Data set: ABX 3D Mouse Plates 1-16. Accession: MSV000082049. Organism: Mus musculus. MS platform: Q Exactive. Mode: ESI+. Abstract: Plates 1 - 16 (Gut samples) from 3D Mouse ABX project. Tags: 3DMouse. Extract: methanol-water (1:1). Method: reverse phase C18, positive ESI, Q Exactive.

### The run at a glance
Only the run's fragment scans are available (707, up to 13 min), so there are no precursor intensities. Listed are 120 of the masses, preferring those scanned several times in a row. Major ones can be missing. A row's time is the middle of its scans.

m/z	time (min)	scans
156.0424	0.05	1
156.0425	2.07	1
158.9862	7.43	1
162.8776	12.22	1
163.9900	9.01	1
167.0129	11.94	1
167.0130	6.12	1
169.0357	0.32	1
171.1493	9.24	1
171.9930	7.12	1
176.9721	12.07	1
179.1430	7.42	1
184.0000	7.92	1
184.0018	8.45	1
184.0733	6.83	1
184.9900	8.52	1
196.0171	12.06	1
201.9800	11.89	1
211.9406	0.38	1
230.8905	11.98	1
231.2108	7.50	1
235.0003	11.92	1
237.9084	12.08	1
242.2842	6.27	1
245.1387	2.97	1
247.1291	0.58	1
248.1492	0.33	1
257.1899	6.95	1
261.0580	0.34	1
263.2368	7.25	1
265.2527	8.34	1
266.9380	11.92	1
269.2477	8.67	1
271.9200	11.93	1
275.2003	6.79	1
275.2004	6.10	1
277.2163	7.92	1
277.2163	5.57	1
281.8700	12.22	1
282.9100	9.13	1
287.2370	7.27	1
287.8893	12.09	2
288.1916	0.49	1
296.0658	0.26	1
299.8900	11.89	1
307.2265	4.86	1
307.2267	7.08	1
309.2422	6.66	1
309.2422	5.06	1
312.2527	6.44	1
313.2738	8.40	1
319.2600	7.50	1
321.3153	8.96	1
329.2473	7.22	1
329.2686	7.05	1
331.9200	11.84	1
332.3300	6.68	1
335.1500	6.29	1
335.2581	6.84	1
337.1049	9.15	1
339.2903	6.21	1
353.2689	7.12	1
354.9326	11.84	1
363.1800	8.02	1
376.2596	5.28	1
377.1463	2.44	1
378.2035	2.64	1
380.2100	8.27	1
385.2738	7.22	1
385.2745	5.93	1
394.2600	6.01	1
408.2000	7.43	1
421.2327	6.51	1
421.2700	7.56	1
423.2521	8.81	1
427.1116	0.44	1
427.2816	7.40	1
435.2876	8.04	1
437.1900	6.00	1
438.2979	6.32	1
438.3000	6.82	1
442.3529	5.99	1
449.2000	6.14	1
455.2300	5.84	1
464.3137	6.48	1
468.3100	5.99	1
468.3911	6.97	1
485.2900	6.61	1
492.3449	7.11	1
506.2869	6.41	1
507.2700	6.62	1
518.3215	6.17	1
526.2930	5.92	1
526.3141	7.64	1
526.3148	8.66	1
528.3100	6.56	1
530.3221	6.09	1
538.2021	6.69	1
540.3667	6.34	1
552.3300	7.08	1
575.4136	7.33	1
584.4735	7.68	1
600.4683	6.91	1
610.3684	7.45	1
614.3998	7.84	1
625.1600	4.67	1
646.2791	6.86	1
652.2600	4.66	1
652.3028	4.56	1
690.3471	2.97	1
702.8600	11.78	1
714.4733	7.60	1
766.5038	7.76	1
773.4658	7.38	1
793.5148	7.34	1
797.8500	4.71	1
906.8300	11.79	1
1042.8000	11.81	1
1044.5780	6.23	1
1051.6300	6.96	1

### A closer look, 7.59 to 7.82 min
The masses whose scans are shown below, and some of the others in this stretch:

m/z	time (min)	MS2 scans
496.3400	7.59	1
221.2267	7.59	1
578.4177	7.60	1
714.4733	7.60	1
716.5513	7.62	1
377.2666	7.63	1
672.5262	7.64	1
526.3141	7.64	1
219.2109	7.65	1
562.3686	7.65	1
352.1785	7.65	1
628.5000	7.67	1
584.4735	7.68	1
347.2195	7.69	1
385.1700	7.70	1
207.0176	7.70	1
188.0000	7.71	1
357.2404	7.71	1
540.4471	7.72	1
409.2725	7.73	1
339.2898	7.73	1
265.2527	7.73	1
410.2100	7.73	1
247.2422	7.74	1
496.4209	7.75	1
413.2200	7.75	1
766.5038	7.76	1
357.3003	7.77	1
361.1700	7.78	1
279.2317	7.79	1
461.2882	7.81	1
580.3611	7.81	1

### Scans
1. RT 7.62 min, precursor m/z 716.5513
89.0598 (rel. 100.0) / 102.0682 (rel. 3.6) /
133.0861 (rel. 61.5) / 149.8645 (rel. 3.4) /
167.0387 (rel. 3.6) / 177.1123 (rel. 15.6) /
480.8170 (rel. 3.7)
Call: Tentatively CCCCCCCCCCCCCCOCCOCCOCCOCCOCCOCCOCCOCCOCCOCCOCCO or a related isomer (C36H74O12, [M+NH4]+). Class: Organooxygen compounds.
Peak assignments: 177.1123 C8H17O4+ | 133.0861 C6H13O3+ | 89.0598 C4H9O2+

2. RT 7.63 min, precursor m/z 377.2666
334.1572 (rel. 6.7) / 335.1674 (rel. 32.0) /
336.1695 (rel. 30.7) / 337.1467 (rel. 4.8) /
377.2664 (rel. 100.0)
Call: The ion is C21H38NaO4+. This ion alone may not settle the call.

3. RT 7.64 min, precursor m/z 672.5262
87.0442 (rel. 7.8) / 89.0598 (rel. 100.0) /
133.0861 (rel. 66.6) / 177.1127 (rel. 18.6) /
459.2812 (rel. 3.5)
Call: Ion C34H74NO11+, likely [M+NH4]+ of C34H70O11; structure open. Class: Organooxygen compounds.
Peak assignments: 177.1127 C8H17O4+ | 133.0861 C6H13O3+ | 89.0598 C4H9O2+ | 87.0442 C4H7O2+
Candidates for C34H70O11 [M+NH4]+, with the chance of each: CCCCCCCCCCCCCCOCCOCCOCCOCCOCCOCCOCCOCCOCCOCCO: 28% | CCCCCCCCCCCCC(C)OCCOCCOCCOCCOCCOCCOCCOCCOCCOCCO (in silico): 5% | other: 67%

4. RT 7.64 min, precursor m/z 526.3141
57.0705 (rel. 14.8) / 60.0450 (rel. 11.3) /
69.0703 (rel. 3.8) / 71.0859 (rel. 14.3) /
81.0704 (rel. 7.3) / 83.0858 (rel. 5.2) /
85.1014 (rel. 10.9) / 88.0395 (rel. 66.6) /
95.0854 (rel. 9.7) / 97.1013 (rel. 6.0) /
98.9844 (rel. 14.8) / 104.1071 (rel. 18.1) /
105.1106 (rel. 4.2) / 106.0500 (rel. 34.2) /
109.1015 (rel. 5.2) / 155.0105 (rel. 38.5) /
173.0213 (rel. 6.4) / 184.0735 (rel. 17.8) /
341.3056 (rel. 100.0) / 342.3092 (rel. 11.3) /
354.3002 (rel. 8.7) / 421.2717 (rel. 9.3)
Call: A weak lead: LPS 18:0, C24H48NO9P, [M+H]+.
Peak assignments: 421.2717 C21H42O6P+ | 354.3002 C21H40NO3+ | 341.3056 C21H41O3+ | 184.0735 C5H15NO4P+ | 173.0213 C3H10O6P+ | 155.0105 C3H8O5P+ | 109.1015 C8H13+ | 106.0500 C3H8NO3+ | 104.1071 C5H14NO+ | 98.9844 H4O4P+ | 97.1013 C7H13+ | 95.0854 C7H11+ | 88.0395 C3H6NO2+ | 85.1014 C6H13+ | 83.0858 C6H11+ | 81.0704 C6H9+ | 71.0859 C5H11+ | 60.0450 C2H6NO+ | 57.0705 C4H9+

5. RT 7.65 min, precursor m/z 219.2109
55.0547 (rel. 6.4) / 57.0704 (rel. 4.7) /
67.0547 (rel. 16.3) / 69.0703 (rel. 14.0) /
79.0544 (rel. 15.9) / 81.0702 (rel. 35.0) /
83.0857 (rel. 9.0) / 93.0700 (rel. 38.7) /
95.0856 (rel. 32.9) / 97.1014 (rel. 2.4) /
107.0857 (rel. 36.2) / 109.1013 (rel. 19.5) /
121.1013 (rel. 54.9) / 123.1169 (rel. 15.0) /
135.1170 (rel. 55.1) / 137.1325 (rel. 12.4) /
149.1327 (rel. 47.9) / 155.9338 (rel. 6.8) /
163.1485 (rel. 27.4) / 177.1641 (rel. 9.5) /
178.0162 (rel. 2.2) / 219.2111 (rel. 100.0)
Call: The ion is C16H27+.
Peak assignments: 219.2111 C16H27+ precursor | 177.1641 C13H21+ | 163.1485 C12H19+ | 149.1327 C11H17+ | 137.1325 C10H17+ | 135.1170 C10H15+ | 123.1169 C9H15+ | 121.1013 C9H13+ | 109.1013 C8H13+ | 107.0857 C8H11+ | 97.1014 C7H13+ | 95.0856 C7H11+ | 93.0700 C7H9+ | 83.0857 C6H11+ | 81.0702 C6H9+ | 79.0544 C6H7+ | 69.0703 C5H9+ | 67.0547 C5H7+ | 57.0704 C4H9+ | 55.0547 C4H7+

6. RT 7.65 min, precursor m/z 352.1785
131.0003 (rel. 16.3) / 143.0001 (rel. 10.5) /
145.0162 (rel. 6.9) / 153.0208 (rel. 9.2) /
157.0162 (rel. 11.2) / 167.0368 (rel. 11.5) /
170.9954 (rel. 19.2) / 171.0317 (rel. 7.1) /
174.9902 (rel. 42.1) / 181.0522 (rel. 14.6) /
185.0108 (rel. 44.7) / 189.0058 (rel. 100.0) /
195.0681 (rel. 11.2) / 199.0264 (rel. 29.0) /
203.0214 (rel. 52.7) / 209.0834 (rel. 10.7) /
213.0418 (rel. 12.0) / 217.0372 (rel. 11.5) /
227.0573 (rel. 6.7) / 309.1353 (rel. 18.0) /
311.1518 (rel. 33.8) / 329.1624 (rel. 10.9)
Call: Reads as metal adduct ion.

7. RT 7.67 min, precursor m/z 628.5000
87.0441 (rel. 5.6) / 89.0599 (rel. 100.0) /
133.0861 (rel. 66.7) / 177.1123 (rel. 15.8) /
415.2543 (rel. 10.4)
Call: Tentatively CCCCCCCCCCCCCCOCCOCCOCCOCCOCCOCCOCCOCCOCCO or a related isomer (C32H66O10, [M+NH4]+). Class: Organooxygen compounds.
Peak assignments: 415.2543 C18H39O10+ | 177.1123 C8H17O4+ | 133.0861 C6H13O3+ | 89.0599 C4H9O2+ | 87.0441 C4H7O2+

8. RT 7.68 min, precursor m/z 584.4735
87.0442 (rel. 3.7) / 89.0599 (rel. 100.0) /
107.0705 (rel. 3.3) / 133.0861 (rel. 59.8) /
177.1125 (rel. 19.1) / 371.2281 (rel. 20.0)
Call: Tentatively CCCCCCCCCCCCCCOCCOCCOCCOCCOCCOCCOCCOCCO or a related isomer (C30H62O9, [M+NH4]+). Class: Organooxygen compounds.
Peak assignments: 371.2281 C16H35O9+ | 177.1125 C8H17O4+ | 133.0861 C6H13O3+ | 89.0599 C4H9O2+

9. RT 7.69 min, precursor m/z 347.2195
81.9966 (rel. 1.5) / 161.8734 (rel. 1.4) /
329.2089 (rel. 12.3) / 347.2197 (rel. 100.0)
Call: Best ion formula, uncertain: C19H32NaO4+.
Peak assignments: 347.2197 C19H32NaO4+ precursor | 329.2089 C19H30NaO3+

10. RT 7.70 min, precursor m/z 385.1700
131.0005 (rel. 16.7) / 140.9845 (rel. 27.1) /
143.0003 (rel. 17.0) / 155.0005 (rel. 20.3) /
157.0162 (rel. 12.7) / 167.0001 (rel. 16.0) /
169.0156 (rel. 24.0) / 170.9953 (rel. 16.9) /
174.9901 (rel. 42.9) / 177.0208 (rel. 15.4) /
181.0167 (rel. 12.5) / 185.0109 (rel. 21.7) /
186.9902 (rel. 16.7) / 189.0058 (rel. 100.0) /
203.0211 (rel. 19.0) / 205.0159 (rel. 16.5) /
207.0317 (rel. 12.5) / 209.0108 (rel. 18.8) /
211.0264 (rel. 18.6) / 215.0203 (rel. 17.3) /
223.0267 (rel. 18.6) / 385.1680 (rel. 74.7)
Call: No formula scored well. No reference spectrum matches.

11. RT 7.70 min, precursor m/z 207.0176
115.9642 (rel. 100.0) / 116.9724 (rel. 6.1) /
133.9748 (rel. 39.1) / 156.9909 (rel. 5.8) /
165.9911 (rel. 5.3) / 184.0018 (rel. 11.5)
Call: Reads as inorganic or metal-containing ion. A better scan would help confirm this.

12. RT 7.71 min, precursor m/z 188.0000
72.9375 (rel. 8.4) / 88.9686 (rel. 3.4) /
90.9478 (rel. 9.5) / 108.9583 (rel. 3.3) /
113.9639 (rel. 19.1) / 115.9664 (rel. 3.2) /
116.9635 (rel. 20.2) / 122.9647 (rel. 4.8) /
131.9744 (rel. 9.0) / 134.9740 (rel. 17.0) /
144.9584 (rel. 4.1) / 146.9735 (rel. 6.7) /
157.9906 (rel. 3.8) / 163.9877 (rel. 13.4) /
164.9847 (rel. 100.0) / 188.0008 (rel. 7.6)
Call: Reads as inorganic or metal-containing ion.

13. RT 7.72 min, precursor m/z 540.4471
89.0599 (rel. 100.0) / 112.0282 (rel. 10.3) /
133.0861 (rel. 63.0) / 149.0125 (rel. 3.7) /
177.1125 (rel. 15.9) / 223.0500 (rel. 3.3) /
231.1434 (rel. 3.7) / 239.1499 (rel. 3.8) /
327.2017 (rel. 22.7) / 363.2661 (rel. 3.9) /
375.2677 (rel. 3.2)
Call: Tentatively CCCCCCCCCCCCCCOCCOCCOCCOCCOCCOCCOCCO or a related isomer (C28H58O8, [M+NH4]+). Class: Organooxygen compounds.
Peak assignments: 327.2017 C14H31O8+

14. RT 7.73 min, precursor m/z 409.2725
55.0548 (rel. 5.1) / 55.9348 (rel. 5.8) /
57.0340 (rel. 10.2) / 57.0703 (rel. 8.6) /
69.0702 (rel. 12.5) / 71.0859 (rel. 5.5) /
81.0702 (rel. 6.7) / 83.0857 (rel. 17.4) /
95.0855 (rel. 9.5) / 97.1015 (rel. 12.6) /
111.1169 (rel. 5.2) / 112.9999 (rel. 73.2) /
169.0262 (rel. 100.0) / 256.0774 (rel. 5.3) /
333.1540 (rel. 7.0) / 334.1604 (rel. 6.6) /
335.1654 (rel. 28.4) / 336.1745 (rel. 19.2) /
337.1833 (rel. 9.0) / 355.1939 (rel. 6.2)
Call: Best ion formula, uncertain: C20H42O6P+. A better scan would help confirm this.
Peak assignments: 169.0262 C4H10O5P+ | 112.9999 CH6O4P+ | 111.1169 C8H15+ | 97.1015 C7H13+ | 95.0855 C7H11+ | 83.0857 C6H11+ | 81.0702 C6H9+ | 71.0859 C5H11+ | 69.0702 C5H9+ | 57.0703 C4H9+ | 57.0340 C3H5O+ | 55.0548 C4H7+
Candidates for C20H41O6P [M+H]+, with the chance of each: CCCCCCCCCCCCCCCC1OCC(COP(=O)(O)OC)O1 (in silico): 12% | other: 88%

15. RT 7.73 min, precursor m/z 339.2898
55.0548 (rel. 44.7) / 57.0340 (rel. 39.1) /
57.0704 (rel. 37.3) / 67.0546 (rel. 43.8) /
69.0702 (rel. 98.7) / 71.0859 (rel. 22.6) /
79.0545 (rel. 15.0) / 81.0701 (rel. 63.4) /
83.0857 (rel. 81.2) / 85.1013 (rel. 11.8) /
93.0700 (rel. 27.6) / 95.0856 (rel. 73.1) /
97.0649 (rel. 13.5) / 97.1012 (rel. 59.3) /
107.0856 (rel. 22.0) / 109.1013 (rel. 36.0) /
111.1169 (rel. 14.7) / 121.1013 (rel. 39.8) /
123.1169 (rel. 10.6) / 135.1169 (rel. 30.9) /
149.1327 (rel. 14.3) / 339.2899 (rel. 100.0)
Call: The ion is C21H39O3+. Class: Glycerolipids.
Peak assignments: 339.2899 C21H39O3+ precursor | 149.1327 C11H17+ | 135.1169 C10H15+ | 123.1169 C9H15+ | 121.1013 C9H13+ | 111.1169 C8H15+ | 109.1013 C8H13+ | 107.0856 C8H11+ | 97.1012 C7H13+ | 97.0649 C6H9O+ | 95.0856 C7H11+ | 93.0700 C7H9+ | 85.1013 C6H13+ | 83.0857 C6H11+ | 81.0701 C6H9+ | 79.0545 C6H7+ | 71.0859 C5H11+ | 69.0702 C5H9+ | 67.0546 C5H7+ | 57.0704 C4H9+ | 57.0340 C3H5O+ | 55.0548 C4H7+

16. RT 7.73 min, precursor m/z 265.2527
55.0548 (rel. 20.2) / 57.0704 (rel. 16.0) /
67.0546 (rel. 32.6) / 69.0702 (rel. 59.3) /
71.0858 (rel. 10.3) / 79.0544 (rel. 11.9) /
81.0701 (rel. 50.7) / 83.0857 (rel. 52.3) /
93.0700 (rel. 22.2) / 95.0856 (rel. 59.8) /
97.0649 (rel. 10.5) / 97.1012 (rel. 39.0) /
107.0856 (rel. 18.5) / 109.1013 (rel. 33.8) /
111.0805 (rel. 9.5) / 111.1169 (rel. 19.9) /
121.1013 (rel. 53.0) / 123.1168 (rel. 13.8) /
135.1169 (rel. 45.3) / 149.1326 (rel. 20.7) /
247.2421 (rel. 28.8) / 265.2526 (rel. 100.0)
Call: The ion is C18H33O+. Class: Fatty Acyls.
Peak assignments: 265.2526 C18H33O+ precursor | 247.2421 C18H31+ | 149.1326 C11H17+ | 135.1169 C10H15+ | 123.1168 C9H15+ | 121.1013 C9H13+ | 111.1169 C8H15+ | 111.0805 C7H11O+ | 109.1013 C8H13+ | 107.0856 C8H11+ | 97.1012 C7H13+ | 97.0649 C6H9O+ | 95.0856 C7H11+ | 93.0700 C7H9+ | 83.0857 C6H11+ | 81.0701 C6H9+ | 79.0544 C6H7+ | 71.0858 C5H11+ | 69.0702 C5H9+ | 67.0546 C5H7+ | 57.0704 C4H9+ | 55.0548 C4H7+

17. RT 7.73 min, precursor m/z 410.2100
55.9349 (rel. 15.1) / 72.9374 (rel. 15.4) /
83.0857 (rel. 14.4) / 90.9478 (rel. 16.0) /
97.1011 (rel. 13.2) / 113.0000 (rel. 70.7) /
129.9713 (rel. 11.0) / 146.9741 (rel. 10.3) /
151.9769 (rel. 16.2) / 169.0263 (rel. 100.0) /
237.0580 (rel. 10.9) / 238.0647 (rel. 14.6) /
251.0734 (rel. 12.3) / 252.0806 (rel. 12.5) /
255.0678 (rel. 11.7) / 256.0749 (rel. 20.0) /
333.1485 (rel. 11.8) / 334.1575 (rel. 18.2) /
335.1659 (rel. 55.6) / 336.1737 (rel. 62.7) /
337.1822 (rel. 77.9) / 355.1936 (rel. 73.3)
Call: Probably not a sample metabolite as such: iron adduct ion, FeC16H39N4O2Cl+. A better scan would help confirm this.

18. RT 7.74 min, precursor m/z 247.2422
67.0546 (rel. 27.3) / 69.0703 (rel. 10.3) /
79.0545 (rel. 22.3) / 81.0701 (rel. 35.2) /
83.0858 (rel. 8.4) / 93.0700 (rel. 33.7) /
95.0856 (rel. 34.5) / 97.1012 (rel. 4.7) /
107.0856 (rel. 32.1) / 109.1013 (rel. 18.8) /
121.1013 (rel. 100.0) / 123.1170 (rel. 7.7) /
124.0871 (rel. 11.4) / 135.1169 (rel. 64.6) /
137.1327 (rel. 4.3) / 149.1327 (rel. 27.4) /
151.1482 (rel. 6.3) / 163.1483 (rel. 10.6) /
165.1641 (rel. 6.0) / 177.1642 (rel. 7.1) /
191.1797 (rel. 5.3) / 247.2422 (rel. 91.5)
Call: The ion is C18H31+.
Peak assignments: 247.2422 C18H31+ precursor | 191.1797 C14H23+ | 177.1642 C13H21+ | 165.1641 C12H21+ | 163.1483 C12H19+ | 151.1482 C11H19+ | 149.1327 C11H17+ | 137.1327 C10H17+ | 135.1169 C10H15+ | 123.1170 C9H15+ | 121.1013 C9H13+ | 109.1013 C8H13+ | 107.0856 C8H11+ | 97.1012 C7H13+ | 95.0856 C7H11+ | 93.0700 C7H9+ | 83.0858 C6H11+ | 81.0701 C6H9+ | 79.0545 C6H7+ | 69.0703 C5H9+ | 67.0546 C5H7+

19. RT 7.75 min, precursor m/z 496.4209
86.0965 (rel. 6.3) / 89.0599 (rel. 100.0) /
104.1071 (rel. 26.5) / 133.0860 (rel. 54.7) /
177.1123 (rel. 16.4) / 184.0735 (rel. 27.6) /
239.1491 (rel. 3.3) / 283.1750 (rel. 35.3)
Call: Best ion formula, uncertain: C26H58NO7+. A better scan would help confirm this.
Peak assignments: 283.1750 C12H27O7+

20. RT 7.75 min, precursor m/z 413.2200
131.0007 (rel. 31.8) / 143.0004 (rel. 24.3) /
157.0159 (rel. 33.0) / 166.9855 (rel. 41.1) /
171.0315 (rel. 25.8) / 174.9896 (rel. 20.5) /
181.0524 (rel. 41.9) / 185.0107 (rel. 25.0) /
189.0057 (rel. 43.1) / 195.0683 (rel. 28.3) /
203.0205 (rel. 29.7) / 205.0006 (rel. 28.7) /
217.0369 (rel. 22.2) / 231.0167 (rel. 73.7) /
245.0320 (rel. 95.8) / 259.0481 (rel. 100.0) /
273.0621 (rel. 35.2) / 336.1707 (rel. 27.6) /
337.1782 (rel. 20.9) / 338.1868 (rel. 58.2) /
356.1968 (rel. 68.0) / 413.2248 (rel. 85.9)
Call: Probably not a sample metabolite as such: calcium adduct ion, CaC18H35N3O5+.

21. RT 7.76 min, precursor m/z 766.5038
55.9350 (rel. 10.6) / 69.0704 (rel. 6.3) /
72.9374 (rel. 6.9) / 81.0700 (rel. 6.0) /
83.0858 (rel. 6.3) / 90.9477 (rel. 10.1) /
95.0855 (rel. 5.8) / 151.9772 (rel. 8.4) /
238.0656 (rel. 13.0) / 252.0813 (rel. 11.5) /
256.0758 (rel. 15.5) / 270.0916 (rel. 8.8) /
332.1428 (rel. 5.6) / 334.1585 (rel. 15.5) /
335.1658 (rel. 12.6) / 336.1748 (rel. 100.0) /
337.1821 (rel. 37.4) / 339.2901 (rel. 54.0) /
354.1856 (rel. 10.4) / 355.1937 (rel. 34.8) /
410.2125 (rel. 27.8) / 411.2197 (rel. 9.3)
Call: Small ions: 95.0855 C7H11+, 83.0858 C6H11+, 81.0700 C6H9+, 69.0704 C5H9+. No formula scored well. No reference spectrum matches.

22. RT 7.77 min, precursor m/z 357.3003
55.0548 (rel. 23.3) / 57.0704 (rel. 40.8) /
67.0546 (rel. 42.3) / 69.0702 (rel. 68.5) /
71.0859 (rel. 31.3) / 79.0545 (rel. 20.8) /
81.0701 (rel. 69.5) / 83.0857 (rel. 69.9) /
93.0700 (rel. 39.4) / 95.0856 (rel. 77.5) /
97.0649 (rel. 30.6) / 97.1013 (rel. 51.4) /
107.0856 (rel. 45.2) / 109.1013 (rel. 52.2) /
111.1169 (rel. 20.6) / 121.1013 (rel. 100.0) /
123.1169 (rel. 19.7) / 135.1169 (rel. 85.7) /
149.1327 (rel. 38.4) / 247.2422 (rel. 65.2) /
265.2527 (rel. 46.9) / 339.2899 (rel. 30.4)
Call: A weak lead: MG 18:1, C21H40O4, [M+H]+.
Peak assignments: 339.2899 C21H39O3+ | 265.2527 C18H33O+ | 247.2422 C18H31+ | 149.1327 C11H17+ | 135.1169 C10H15+ | 123.1169 C9H15+ | 121.1013 C9H13+ | 111.1169 C8H15+ | 109.1013 C8H13+ | 107.0856 C8H11+ | 97.1013 C7H13+ | 97.0649 C6H9O+ | 95.0856 C7H11+ | 93.0700 C7H9+ | 83.0857 C6H11+ | 81.0701 C6H9+ | 79.0545 C6H7+ | 71.0859 C5H11+ | 69.0702 C5H9+ | 67.0546 C5H7+ | 57.0704 C4H9+ | 55.0548 C4H7+

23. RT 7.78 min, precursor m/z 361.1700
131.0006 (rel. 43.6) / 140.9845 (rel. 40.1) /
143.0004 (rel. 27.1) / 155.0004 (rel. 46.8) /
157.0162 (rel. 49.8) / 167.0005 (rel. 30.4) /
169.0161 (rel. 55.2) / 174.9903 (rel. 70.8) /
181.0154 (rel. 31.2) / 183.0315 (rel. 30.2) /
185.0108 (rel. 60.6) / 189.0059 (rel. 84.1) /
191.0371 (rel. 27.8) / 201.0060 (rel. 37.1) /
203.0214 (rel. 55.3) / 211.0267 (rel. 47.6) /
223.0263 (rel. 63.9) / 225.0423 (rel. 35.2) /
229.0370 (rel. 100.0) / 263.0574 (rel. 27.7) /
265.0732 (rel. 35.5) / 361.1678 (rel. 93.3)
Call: Probably not a sample metabolite as such: nickel adduct ion, NiC17H35O2S+.

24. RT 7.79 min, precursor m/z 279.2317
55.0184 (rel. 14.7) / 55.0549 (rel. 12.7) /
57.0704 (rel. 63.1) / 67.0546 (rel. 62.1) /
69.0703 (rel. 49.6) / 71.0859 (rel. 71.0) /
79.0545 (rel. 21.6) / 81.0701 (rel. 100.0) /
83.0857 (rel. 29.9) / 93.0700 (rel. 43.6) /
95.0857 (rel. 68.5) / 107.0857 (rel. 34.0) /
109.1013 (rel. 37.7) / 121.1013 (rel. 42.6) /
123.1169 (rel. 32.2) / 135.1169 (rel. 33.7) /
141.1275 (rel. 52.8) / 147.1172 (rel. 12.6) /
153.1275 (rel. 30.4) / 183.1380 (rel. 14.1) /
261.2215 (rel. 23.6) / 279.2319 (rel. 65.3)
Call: The ion is C18H31O2+.
Peak assignments: 279.2319 C18H31O2+ precursor | 261.2215 C18H29O+ | 183.1380 C11H19O2+ | 153.1275 C10H17O+ | 147.1172 C11H15+ | 141.1275 C9H17O+ | 135.1169 C10H15+ | 123.1169 C9H15+ | 121.1013 C9H13+ | 109.1013 C8H13+ | 107.0857 C8H11+ | 95.0857 C7H11+ | 93.0700 C7H9+ | 83.0857 C6H11+ | 81.0701 C6H9+ | 79.0545 C6H7+ | 71.0859 C5H11+ | 69.0703 C5H9+ | 67.0546 C5H7+ | 57.0704 C4H9+ | 55.0549 C4H7+ | 55.0184 C3H3O+

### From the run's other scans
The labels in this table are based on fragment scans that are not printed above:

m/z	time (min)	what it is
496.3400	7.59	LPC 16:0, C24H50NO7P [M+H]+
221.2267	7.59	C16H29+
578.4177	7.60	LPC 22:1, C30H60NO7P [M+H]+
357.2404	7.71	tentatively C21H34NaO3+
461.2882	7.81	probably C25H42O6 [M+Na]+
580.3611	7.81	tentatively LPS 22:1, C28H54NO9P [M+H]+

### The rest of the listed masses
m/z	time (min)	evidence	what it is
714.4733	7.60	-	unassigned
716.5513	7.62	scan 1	tentatively CCCCCCCCCCCCCCOCCOCCOCCOCCOCCOCCOCCOCCOCCOCCOCCO or an isomer, C36H74O12 [M+NH4]+, usually a lab contaminant
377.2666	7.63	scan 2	probably C21H38NaO4+
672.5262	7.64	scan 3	probably C34H70O11 [M+NH4]+, in a PEG-type series, so probably a contaminant
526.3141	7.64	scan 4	tentatively LPS 18:0, C24H48NO9P [M+H]+
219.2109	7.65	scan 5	C16H27+
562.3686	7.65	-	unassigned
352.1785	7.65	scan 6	probably a metal adduct ion
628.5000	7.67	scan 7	tentatively CCCCCCCCCCCCCCOCCOCCOCCOCCOCCOCCOCCOCCOCCO or an isomer, C32H66O10 [M+NH4]+, usually a lab contaminant
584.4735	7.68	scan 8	tentatively CCCCCCCCCCCCCCOCCOCCOCCOCCOCCOCCOCCOCCO or an isomer, C30H62O9 [M+NH4]+, usually a lab contaminant
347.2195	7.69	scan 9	tentatively C19H32NaO4+
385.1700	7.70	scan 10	unassigned
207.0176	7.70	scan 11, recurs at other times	probably an inorganic or metal-containing ion (perhaps background, or a peak's tail)
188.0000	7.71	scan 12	probably an inorganic or metal-containing ion
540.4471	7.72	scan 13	tentatively CCCCCCCCCCCCCCOCCOCCOCCOCCOCCOCCOCCO or an isomer, C28H58O8 [M+NH4]+, usually a lab contaminant
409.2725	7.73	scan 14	tentatively C20H42O6P+
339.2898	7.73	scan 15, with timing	probably [M+H-H2O]+ of the molecule that gives 357.3003 (tentatively MG 18:1)
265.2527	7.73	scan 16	C18H33O+
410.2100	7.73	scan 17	probably an iron adduct ion
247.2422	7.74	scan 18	C18H31+
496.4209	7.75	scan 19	tentatively C26H58NO7+, in a PEG-type series, so probably a contaminant
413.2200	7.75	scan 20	probably a calcium adduct ion
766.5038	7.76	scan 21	unassigned
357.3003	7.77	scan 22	tentatively MG 18:1, C21H40O4 [M+H]+
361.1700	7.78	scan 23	probably a nickel adduct ion
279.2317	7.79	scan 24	C18H31O2+

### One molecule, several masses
- At 7.77 min, 2 masses probably come from one molecule, tentatively MG 18:1 (C21H40O4): 357.3003 [M+H]+ and 339.2898 [M+H-H2O]+.